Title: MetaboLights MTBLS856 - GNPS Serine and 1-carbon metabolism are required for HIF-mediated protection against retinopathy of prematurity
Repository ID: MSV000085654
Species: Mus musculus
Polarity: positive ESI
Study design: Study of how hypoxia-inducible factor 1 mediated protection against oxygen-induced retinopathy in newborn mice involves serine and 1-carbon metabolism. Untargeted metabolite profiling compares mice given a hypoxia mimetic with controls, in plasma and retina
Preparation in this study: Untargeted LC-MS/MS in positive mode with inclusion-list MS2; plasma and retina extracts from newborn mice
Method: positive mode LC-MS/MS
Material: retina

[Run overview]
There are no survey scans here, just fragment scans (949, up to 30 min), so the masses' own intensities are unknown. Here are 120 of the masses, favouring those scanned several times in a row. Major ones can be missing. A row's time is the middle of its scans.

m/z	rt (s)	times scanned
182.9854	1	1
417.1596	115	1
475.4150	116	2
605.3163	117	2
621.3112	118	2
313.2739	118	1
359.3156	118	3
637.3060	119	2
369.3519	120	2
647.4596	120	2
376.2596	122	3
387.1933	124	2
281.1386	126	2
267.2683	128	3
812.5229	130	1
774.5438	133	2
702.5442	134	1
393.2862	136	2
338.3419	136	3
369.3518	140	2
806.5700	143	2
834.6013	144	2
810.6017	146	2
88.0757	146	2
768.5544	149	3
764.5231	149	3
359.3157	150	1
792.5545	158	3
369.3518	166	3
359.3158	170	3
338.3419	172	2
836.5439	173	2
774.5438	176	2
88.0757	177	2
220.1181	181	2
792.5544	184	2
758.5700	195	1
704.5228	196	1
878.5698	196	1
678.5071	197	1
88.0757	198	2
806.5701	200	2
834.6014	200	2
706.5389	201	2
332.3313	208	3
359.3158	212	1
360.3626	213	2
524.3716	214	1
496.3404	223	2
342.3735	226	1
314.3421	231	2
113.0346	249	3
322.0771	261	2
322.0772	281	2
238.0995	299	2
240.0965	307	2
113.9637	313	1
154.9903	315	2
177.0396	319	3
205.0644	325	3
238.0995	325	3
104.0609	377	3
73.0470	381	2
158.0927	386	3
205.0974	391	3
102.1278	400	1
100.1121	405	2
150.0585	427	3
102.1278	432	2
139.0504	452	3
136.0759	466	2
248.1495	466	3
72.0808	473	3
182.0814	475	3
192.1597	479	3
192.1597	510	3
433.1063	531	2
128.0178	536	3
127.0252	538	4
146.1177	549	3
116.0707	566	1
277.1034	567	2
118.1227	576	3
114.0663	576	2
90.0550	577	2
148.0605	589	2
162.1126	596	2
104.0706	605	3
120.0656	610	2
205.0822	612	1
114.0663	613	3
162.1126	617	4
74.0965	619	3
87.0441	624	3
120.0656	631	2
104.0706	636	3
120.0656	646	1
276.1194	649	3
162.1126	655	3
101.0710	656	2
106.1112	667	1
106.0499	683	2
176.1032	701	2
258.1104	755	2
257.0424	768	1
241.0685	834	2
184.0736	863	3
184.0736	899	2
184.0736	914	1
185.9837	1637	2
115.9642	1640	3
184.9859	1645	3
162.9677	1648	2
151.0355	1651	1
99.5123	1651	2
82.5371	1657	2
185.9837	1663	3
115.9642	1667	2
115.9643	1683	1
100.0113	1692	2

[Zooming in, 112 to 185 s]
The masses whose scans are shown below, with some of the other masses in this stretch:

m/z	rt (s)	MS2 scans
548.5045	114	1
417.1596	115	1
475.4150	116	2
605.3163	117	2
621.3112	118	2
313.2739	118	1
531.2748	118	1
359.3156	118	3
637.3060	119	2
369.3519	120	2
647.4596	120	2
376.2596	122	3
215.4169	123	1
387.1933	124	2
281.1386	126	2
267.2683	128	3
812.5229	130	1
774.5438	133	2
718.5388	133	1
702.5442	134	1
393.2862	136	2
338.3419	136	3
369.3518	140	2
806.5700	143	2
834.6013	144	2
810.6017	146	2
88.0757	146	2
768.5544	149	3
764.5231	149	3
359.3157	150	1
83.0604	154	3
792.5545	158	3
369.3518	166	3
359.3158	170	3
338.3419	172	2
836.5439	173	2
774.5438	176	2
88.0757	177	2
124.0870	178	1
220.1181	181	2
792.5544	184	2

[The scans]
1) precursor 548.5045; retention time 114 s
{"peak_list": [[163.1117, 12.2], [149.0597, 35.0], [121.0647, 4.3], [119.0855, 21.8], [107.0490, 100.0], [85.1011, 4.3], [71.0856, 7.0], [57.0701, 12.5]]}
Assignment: Likely Irganox 1076, CCCCCCCCCCCCCCCCCCOC(=O)CCc1cc(C(C)(C)C)c(O)c(C(C)(C)C)c1 or a close isomer (C35H62O3, [M+NH4]+). Confidence 0.79. Likely class: Fatty Acyls.
Assigned peaks: m/z 57.0701 C4H9+; m/z 71.0856 C5H11+; m/z 85.1011 C6H13+; m/z 107.0490 C7H7O+; m/z 119.0855 C9H11+; m/z 121.0647 C8H9O+; m/z 149.0597 C9H9O2+; m/z 163.1117 C11H15O+

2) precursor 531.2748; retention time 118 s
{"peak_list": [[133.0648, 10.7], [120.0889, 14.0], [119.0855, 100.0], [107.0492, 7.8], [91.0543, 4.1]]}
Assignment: Tentative formulas, best first: C25H43N2O8S+ 0.13. Fragments with one fitting formula: 119.0855 C9H11+, 107.0492 C7H7O+.

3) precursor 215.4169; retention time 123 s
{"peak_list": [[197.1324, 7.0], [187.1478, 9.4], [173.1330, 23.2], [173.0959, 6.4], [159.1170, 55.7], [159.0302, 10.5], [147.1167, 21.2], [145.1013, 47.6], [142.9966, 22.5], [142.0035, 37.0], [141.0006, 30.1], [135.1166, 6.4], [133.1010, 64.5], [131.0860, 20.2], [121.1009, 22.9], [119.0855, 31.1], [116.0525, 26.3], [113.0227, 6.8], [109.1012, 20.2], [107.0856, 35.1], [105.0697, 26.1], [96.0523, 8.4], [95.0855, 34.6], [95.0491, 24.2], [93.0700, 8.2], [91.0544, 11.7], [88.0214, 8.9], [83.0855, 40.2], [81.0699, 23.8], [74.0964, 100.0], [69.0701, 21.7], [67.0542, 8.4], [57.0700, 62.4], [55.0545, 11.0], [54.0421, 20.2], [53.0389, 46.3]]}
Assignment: Not annotated.

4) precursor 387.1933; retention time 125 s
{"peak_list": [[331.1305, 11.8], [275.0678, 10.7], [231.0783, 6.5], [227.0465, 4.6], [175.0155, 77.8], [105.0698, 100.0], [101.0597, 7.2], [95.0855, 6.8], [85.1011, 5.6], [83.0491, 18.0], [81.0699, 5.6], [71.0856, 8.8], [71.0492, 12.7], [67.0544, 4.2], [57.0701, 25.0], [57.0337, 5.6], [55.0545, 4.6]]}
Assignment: Ion formula probably C21H27N2O5+. A better scan would help confirm this. Confidence 0.69.
Assigned peaks: m/z 55.0545 C4H7+; m/z 57.0337 C3H5O+; m/z 57.0701 C4H9+; m/z 67.0544 C5H7+; m/z 71.0492 C4H7O+; m/z 71.0856 C5H11+; m/z 81.0699 C6H9+; m/z 83.0491 C5H7O+; m/z 85.1011 C6H13+; m/z 95.0855 C7H11+; m/z 101.0597 C5H9O2+; m/z 105.0698 C8H9+

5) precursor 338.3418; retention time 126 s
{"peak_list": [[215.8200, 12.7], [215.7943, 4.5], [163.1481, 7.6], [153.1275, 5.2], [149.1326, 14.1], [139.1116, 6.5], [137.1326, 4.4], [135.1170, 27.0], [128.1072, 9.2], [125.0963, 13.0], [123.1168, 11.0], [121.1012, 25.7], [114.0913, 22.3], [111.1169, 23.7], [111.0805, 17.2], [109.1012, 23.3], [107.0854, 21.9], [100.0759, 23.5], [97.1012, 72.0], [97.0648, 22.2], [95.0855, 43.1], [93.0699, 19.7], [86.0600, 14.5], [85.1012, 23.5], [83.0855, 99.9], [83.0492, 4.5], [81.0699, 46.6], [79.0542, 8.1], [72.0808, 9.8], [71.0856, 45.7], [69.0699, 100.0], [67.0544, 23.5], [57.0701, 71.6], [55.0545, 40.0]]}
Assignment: Ion C22H44NO+, likely [M+H]+ of C22H43NO; structure open. Confidence 0.90. Likely class: Fatty Acyls.
Assigned peaks: m/z 55.0545 C4H7+; m/z 57.0701 C4H9+; m/z 67.0544 C5H7+; m/z 69.0699 C5H9+; m/z 71.0856 C5H11+; m/z 72.0808 C4H10N+; m/z 79.0542 C6H7+; m/z 81.0699 C6H9+; m/z 83.0492 C5H7O+; m/z 83.0855 C6H11+; m/z 85.1012 C6H13+; m/z 86.0600 C4H8NO+; m/z 93.0699 C7H9+; m/z 95.0855 C7H11+; m/z 97.0648 C6H9O+; m/z 97.1012 C7H13+; m/z 100.0759 C5H10NO+; m/z 107.0854 C8H11+; m/z 109.1012 C8H13+; m/z 111.0805 C7H11O+; m/z 111.1169 C8H15+; m/z 114.0913 C6H12NO+; m/z 121.1012 C9H13+; m/z 123.1168 C9H15+; m/z 125.0963 C8H13O+; m/z 128.1072 C7H14NO+; m/z 135.1170 C10H15+; m/z 137.1326 C10H17+; m/z 139.1116 C9H15O+ loss of C13H29N; m/z 149.1326 C11H17+; m/z 153.1275 C10H17O+ loss of C12H27N; m/z 163.1481 C12H19+

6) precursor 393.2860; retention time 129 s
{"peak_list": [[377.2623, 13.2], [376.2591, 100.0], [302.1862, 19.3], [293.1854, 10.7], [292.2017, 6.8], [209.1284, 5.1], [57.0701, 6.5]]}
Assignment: [M+NH4]+ of C21H33N3O3; best candidate, uncertain: CC(C)(C)C(=O)Nc1cc(NC(=O)C(C)(C)C)cc(NC(=O)C(C)(C)C)c1. Confidence 0.67. Likely class: Benzene and substituted derivatives.
Assigned peaks: m/z 57.0701 C4H9+; m/z 209.1284 C11H17N2O2+ loss of C10H20N2O; m/z 292.2017 C16H26N3O2+ loss of C5H11NO; m/z 293.1854 C16H25N2O3+ loss of C5H12N2; m/z 376.2591 C21H34N3O3+ loss of NH3
Possible structures for C21H33N3O3 [M+NH4]+ (probability): CC(C)(C)C(=O)Nc1cc(NC(=O)C(C)(C)C)cc(NC(=O)C(C)(C)C)c1 (67%); N-[3,5-bis(2-methylbutanoylamino)phenyl]-2-methylbutanamide, CCC(C)C(=O)Nc1cc(NC(=O)C(C)CC)cc(NC(=O)C(C)CC)c1 (5%); not listed (28%)

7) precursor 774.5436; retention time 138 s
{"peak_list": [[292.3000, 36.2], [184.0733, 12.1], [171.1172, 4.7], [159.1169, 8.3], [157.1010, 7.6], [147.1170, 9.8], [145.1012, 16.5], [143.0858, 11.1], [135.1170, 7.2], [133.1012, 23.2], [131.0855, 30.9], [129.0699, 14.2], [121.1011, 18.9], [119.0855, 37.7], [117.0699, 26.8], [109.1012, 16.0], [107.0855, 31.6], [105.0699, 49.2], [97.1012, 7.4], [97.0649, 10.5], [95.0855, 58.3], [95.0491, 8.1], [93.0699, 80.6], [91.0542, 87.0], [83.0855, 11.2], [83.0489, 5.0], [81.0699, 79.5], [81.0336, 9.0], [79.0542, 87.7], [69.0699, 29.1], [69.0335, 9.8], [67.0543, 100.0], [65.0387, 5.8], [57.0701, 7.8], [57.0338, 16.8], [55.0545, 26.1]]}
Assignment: Ion formula probably C45H77NO7P+. Confidence 0.89. Likely class: Glycerophospholipids.
Assigned peaks: m/z 55.0545 C4H7+; m/z 57.0338 C3H5O+; m/z 57.0701 C4H9+; m/z 65.0387 C5H5+; m/z 67.0543 C5H7+; m/z 69.0335 C4H5O+; m/z 69.0699 C5H9+; m/z 79.0542 C6H7+; m/z 81.0336 C5H5O+; m/z 81.0699 C6H9+; m/z 83.0489 C5H7O+; m/z 83.0855 C6H11+; m/z 91.0542 C7H7+; m/z 93.0699 C7H9+; m/z 95.0491 C6H7O+; m/z 95.0855 C7H11+; m/z 97.0649 C6H9O+; m/z 97.1012 C7H13+; m/z 105.0699 C8H9+; m/z 107.0855 C8H11+; m/z 109.1012 C8H13+; m/z 117.0699 C9H9+; m/z 119.0855 C9H11+; m/z 121.1011 C9H13+; m/z 129.0699 C10H9+; m/z 131.0855 C10H11+; m/z 133.1012 C10H13+; m/z 135.1170 C10H15+; m/z 143.0858 C11H11+; m/z 145.1012 C11H13+; m/z 147.1170 C11H15+; m/z 157.1010 C12H13+; m/z 159.1169 C12H15+; m/z 171.1172 C13H15+; m/z 184.0733 C5H15NO4P+; m/z 292.3000 C20H38N+

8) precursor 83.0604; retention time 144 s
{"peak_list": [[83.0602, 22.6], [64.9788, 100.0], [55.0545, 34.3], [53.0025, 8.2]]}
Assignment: The ion is C4H7N2+.

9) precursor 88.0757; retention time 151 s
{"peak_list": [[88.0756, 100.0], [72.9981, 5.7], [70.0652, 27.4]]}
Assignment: Ion C4H10NO+, likely [M+H]+ of C4H9NO; structure open. A better scan would help confirm this. Confidence 0.91.
Assigned peaks: m/z 70.0652 C4H8N+ loss of H2O; m/z 88.0756 precursor
Possible structures for C4H9NO [M+H]+ (probability): 2-(1-Aziridinyl)ethanol, OCCN1CC1 (24%); (1-methylaziridin-2-yl)methanol, CN1CC1CO (4%); not listed (72%)

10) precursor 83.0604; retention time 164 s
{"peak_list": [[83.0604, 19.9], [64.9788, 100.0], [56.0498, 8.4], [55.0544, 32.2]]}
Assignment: Ion C4H7N2+, likely [M+H]+ of C4H6N2; structure open.

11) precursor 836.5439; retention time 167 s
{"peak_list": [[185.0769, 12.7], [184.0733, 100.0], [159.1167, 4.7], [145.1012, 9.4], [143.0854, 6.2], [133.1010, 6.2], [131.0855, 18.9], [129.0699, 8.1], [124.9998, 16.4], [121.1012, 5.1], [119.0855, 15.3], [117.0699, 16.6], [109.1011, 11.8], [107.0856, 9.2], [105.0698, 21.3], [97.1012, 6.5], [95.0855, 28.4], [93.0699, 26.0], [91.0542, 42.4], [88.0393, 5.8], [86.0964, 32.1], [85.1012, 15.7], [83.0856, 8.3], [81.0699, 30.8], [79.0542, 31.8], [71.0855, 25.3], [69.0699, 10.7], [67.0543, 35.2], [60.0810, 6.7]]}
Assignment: Ion formula probably C46H79NO10P+. Confidence 0.69. Likely class: Glycerophospholipids.
Assigned peaks: m/z 60.0810 C3H10N+; m/z 67.0543 C5H7+; m/z 69.0699 C5H9+; m/z 71.0855 C5H11+; m/z 79.0542 C6H7+; m/z 81.0699 C6H9+; m/z 83.0856 C6H11+; m/z 85.1012 C6H13+; m/z 86.0964 C5H12N+; m/z 88.0393 C3H6NO2+; m/z 91.0542 C7H7+; m/z 93.0699 C7H9+; m/z 95.0855 C7H11+; m/z 97.1012 C7H13+; m/z 105.0698 C8H9+; m/z 107.0856 C8H11+; m/z 109.1011 C8H13+; m/z 117.0699 C9H9+; m/z 119.0855 C9H11+; m/z 121.1012 C9H13+; m/z 124.9998 C2H6O4P+; m/z 129.0699 C10H9+; m/z 131.0855 C10H11+; m/z 133.1010 C10H13+; m/z 143.0854 C11H11+; m/z 145.1012 C11H13+; m/z 159.1167 C12H15+; m/z 184.0733 C5H15NO4P+

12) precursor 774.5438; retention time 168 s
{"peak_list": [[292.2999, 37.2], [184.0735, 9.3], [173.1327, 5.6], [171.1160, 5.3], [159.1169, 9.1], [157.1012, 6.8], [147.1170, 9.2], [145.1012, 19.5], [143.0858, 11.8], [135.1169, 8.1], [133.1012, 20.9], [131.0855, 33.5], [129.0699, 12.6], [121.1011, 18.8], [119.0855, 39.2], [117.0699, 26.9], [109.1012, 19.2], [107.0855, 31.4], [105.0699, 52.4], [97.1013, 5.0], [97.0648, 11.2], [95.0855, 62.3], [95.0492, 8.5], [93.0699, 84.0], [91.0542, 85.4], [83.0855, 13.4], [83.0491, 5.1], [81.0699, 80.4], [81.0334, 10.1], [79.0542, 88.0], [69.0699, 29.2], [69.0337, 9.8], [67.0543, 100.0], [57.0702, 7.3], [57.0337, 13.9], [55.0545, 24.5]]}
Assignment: Ion formula probably C45H77NO7P+. Confidence 0.89. Likely class: Glycerophospholipids.
Assigned peaks: m/z 55.0545 C4H7+; m/z 57.0337 C3H5O+; m/z 57.0702 C4H9+; m/z 67.0543 C5H7+; m/z 69.0337 C4H5O+; m/z 69.0699 C5H9+; m/z 79.0542 C6H7+; m/z 81.0334 C5H5O+; m/z 81.0699 C6H9+; m/z 83.0491 C5H7O+; m/z 83.0855 C6H11+; m/z 91.0542 C7H7+; m/z 93.0699 C7H9+; m/z 95.0492 C6H7O+; m/z 95.0855 C7H11+; m/z 97.0648 C6H9O+; m/z 97.1013 C7H13+; m/z 105.0699 C8H9+; m/z 107.0855 C8H11+; m/z 109.1012 C8H13+; m/z 117.0699 C9H9+; m/z 119.0855 C9H11+; m/z 121.1011 C9H13+; m/z 129.0699 C10H9+; m/z 131.0855 C10H11+; m/z 133.1012 C10H13+; m/z 135.1169 C10H15+; m/z 143.0858 C11H11+; m/z 145.1012 C11H13+; m/z 147.1170 C11H15+; m/z 157.1012 C12H13+; m/z 159.1169 C12H15+; m/z 171.1160 C13H15+; m/z 173.1327 C13H17+; m/z 184.0735 C5H15NO4P+; m/z 292.2999 C20H38N+

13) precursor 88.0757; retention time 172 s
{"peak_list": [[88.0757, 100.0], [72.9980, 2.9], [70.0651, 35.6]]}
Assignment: Ion C4H10NO+, likely [M+H]+ of C4H9NO; structure open. A better scan would help confirm this. Confidence 0.90.
Assigned peaks: m/z 70.0651 C4H8N+ loss of H2O; m/z 88.0757 precursor
Possible structures for C4H9NO [M+H]+ (probability): 2-(1-Aziridinyl)ethanol, OCCN1CC1 (24%); (1-methylaziridin-2-yl)methanol, CN1CC1CO (4%); 3-aminobut-3-en-2-ol, C=C(N)C(C)O (3%); not listed (69%)

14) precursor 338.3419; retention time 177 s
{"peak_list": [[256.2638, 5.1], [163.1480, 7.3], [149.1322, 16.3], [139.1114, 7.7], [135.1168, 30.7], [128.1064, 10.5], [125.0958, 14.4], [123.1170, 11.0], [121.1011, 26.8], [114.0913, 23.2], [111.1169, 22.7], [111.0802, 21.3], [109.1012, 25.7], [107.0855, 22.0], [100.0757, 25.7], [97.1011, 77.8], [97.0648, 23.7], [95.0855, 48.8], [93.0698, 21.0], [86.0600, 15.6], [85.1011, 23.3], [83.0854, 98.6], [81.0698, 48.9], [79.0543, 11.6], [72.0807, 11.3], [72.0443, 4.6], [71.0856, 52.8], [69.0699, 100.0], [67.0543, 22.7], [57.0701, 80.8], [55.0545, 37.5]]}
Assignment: Ion C22H44NO+, likely [M+H]+ of C22H43NO; structure open. Confidence 0.91. Likely class: Fatty Acyls.
Assigned peaks: m/z 55.0545 C4H7+; m/z 57.0701 C4H9+; m/z 67.0543 C5H7+; m/z 69.0699 C5H9+; m/z 71.0856 C5H11+; m/z 72.0443 C3H6NO+; m/z 72.0807 C4H10N+; m/z 79.0543 C6H7+; m/z 81.0698 C6H9+; m/z 83.0854 C6H11+; m/z 85.1011 C6H13+; m/z 86.0600 C4H8NO+; m/z 93.0698 C7H9+; m/z 95.0855 C7H11+; m/z 97.0648 C6H9O+; m/z 97.1011 C7H13+; m/z 100.0757 C5H10NO+; m/z 107.0855 C8H11+; m/z 109.1012 C8H13+; m/z 111.0802 C7H11O+; m/z 111.1169 C8H15+; m/z 114.0913 C6H12NO+; m/z 121.1011 C9H13+; m/z 123.1170 C9H15+; m/z 125.0958 C8H13O+; m/z 128.1064 C7H14NO+; m/z 135.1168 C10H15+; m/z 139.1114 C9H15O+ loss of C13H29N; m/z 149.1322 C11H17+; m/z 163.1480 C12H19+; m/z 256.2638 C16H34NO+ loss of C6H10

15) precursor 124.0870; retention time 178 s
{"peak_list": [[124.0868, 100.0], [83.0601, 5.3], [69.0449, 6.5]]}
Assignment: Ion formula probably C6H10N3+. This ion alone may not settle the call. Confidence 0.82.
Assigned peaks: m/z 69.0449 C3H5N2+ loss of C3H5N; m/z 83.0601 C4H7N2+ loss of C2H3N; m/z 124.0868 precursor

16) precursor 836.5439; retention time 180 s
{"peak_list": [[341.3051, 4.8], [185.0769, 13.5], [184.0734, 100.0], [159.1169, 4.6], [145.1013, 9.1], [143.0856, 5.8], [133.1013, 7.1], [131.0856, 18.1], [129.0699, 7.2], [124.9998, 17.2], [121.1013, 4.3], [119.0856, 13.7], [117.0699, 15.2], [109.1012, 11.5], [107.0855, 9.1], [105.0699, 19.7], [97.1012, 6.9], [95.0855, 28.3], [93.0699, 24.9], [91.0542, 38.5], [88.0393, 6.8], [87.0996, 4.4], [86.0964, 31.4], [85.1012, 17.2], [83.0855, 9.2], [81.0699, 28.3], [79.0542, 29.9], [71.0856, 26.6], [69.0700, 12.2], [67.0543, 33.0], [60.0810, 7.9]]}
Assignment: Ion formula probably C46H79NO10P+. Confidence 0.69. Likely class: Glycerophospholipids.
Assigned peaks: m/z 60.0810 C3H10N+; m/z 67.0543 C5H7+; m/z 69.0700 C5H9+; m/z 71.0856 C5H11+; m/z 79.0542 C6H7+; m/z 81.0699 C6H9+; m/z 83.0855 C6H11+; m/z 85.1012 C6H13+; m/z 86.0964 C5H12N+; m/z 88.0393 C3H6NO2+; m/z 91.0542 C7H7+; m/z 93.0699 C7H9+; m/z 95.0855 C7H11+; m/z 97.1012 C7H13+; m/z 105.0699 C8H9+; m/z 107.0855 C8H11+; m/z 109.1012 C8H13+; m/z 117.0699 C9H9+; m/z 119.0856 C9H11+; m/z 121.1013 C9H13+; m/z 124.9998 C2H6O4P+; m/z 129.0699 C10H9+; m/z 131.0856 C10H11+; m/z 133.1013 C10H13+; m/z 143.0856 C11H11+; m/z 145.1013 C11H13+; m/z 159.1169 C12H15+; m/z 184.0734 C5H15NO4P+; m/z 341.3051 C21H41O3+

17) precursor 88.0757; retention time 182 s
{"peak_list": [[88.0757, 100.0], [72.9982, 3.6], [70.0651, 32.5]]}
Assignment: Ion C4H10NO+, likely [M+H]+ of C4H9NO; structure open. A better scan would help confirm this. Confidence 0.91.
Assigned peaks: m/z 70.0651 C4H8N+ loss of H2O; m/z 88.0757 precursor
Possible structures for C4H9NO [M+H]+ (probability): 2-(1-Aziridinyl)ethanol, OCCN1CC1 (24%); 2-(methylamino)prop-2-en-1-ol, C=C(CO)NC (5%); not listed (71%)

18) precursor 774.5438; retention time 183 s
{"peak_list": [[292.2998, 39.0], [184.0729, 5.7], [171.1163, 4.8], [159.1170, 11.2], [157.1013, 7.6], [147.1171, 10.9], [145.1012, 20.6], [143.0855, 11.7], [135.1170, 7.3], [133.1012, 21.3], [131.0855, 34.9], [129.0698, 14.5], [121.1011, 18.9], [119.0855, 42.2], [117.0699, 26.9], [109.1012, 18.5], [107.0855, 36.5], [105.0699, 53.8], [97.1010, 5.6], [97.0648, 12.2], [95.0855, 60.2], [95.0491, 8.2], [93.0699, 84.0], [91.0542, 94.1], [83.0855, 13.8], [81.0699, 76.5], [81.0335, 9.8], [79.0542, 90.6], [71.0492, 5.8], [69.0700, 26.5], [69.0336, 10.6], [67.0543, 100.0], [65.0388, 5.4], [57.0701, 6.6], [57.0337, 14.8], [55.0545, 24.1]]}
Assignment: Ion formula probably C45H77NO7P+. Confidence 0.89. Likely class: Glycerophospholipids.
Assigned peaks: m/z 55.0545 C4H7+; m/z 57.0337 C3H5O+; m/z 57.0701 C4H9+; m/z 65.0388 C5H5+; m/z 67.0543 C5H7+; m/z 69.0336 C4H5O+; m/z 69.0700 C5H9+; m/z 71.0492 C4H7O+; m/z 79.0542 C6H7+; m/z 81.0335 C5H5O+; m/z 81.0699 C6H9+; m/z 83.0855 C6H11+; m/z 91.0542 C7H7+; m/z 93.0699 C7H9+; m/z 95.0491 C6H7O+; m/z 95.0855 C7H11+; m/z 97.0648 C6H9O+; m/z 97.1010 C7H13+; m/z 105.0699 C8H9+; m/z 107.0855 C8H11+; m/z 109.1012 C8H13+; m/z 117.0699 C9H9+; m/z 119.0855 C9H11+; m/z 121.1011 C9H13+; m/z 129.0698 C10H9+; m/z 131.0855 C10H11+; m/z 133.1012 C10H13+; m/z 135.1170 C10H15+; m/z 143.0855 C11H11+; m/z 145.1012 C11H13+; m/z 147.1171 C11H15+; m/z 157.1013 C12H13+; m/z 159.1170 C12H15+; m/z 171.1163 C13H15+; m/z 184.0729 C5H15NO4P+; m/z 292.2998 C20H38N+

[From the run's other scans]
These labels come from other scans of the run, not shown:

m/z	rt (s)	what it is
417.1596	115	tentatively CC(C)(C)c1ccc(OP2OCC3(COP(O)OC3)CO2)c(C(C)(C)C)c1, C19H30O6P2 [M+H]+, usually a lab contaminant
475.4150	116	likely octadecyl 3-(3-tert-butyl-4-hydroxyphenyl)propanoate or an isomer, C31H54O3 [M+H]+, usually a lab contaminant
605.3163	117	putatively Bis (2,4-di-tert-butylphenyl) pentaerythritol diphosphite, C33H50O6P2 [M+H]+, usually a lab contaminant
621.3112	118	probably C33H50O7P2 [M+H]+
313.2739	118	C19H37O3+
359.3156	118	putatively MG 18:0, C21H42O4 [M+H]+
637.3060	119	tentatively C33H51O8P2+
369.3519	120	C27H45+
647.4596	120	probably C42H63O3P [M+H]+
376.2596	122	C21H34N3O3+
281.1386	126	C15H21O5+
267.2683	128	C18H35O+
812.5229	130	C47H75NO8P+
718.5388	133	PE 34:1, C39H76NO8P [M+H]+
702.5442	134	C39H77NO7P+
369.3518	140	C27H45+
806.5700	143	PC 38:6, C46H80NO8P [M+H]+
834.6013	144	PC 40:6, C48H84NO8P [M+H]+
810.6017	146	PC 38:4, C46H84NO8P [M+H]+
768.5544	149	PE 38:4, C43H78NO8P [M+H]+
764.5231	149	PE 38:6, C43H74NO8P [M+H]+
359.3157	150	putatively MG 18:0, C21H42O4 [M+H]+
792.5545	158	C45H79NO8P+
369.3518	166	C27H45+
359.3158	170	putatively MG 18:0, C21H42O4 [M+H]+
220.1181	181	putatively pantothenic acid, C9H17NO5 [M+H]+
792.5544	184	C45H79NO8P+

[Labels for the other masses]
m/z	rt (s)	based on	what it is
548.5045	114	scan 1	likely Irganox 1076 or an isomer, C35H62O3 [M+NH4]+, usually a lab contaminant
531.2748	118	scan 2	unlabelled
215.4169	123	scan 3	unlabelled
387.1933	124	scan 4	tentatively C21H27N2O5+
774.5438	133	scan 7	tentatively C45H77NO7P+
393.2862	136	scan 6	tentatively CC(C)(C)C(=O)Nc1cc(NC(=O)C(C)(C)C)cc(NC(=O)C(C)(C)C)c1, C21H33N3O3 [M+NH4]+, usually a lab contaminant
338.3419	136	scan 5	probably C22H43NO [M+H]+
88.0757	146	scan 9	probably C4H9NO [M+H]+
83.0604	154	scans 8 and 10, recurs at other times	probably C4H6N2 [M+H]+ (perhaps background, or a peak's tail)
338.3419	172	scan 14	probably C22H43NO [M+H]+
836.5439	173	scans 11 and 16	tentatively C46H79NO10P+
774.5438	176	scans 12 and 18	tentatively C45H77NO7P+
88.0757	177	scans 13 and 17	probably C4H9NO [M+H]+
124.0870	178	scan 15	tentatively C6H10N3+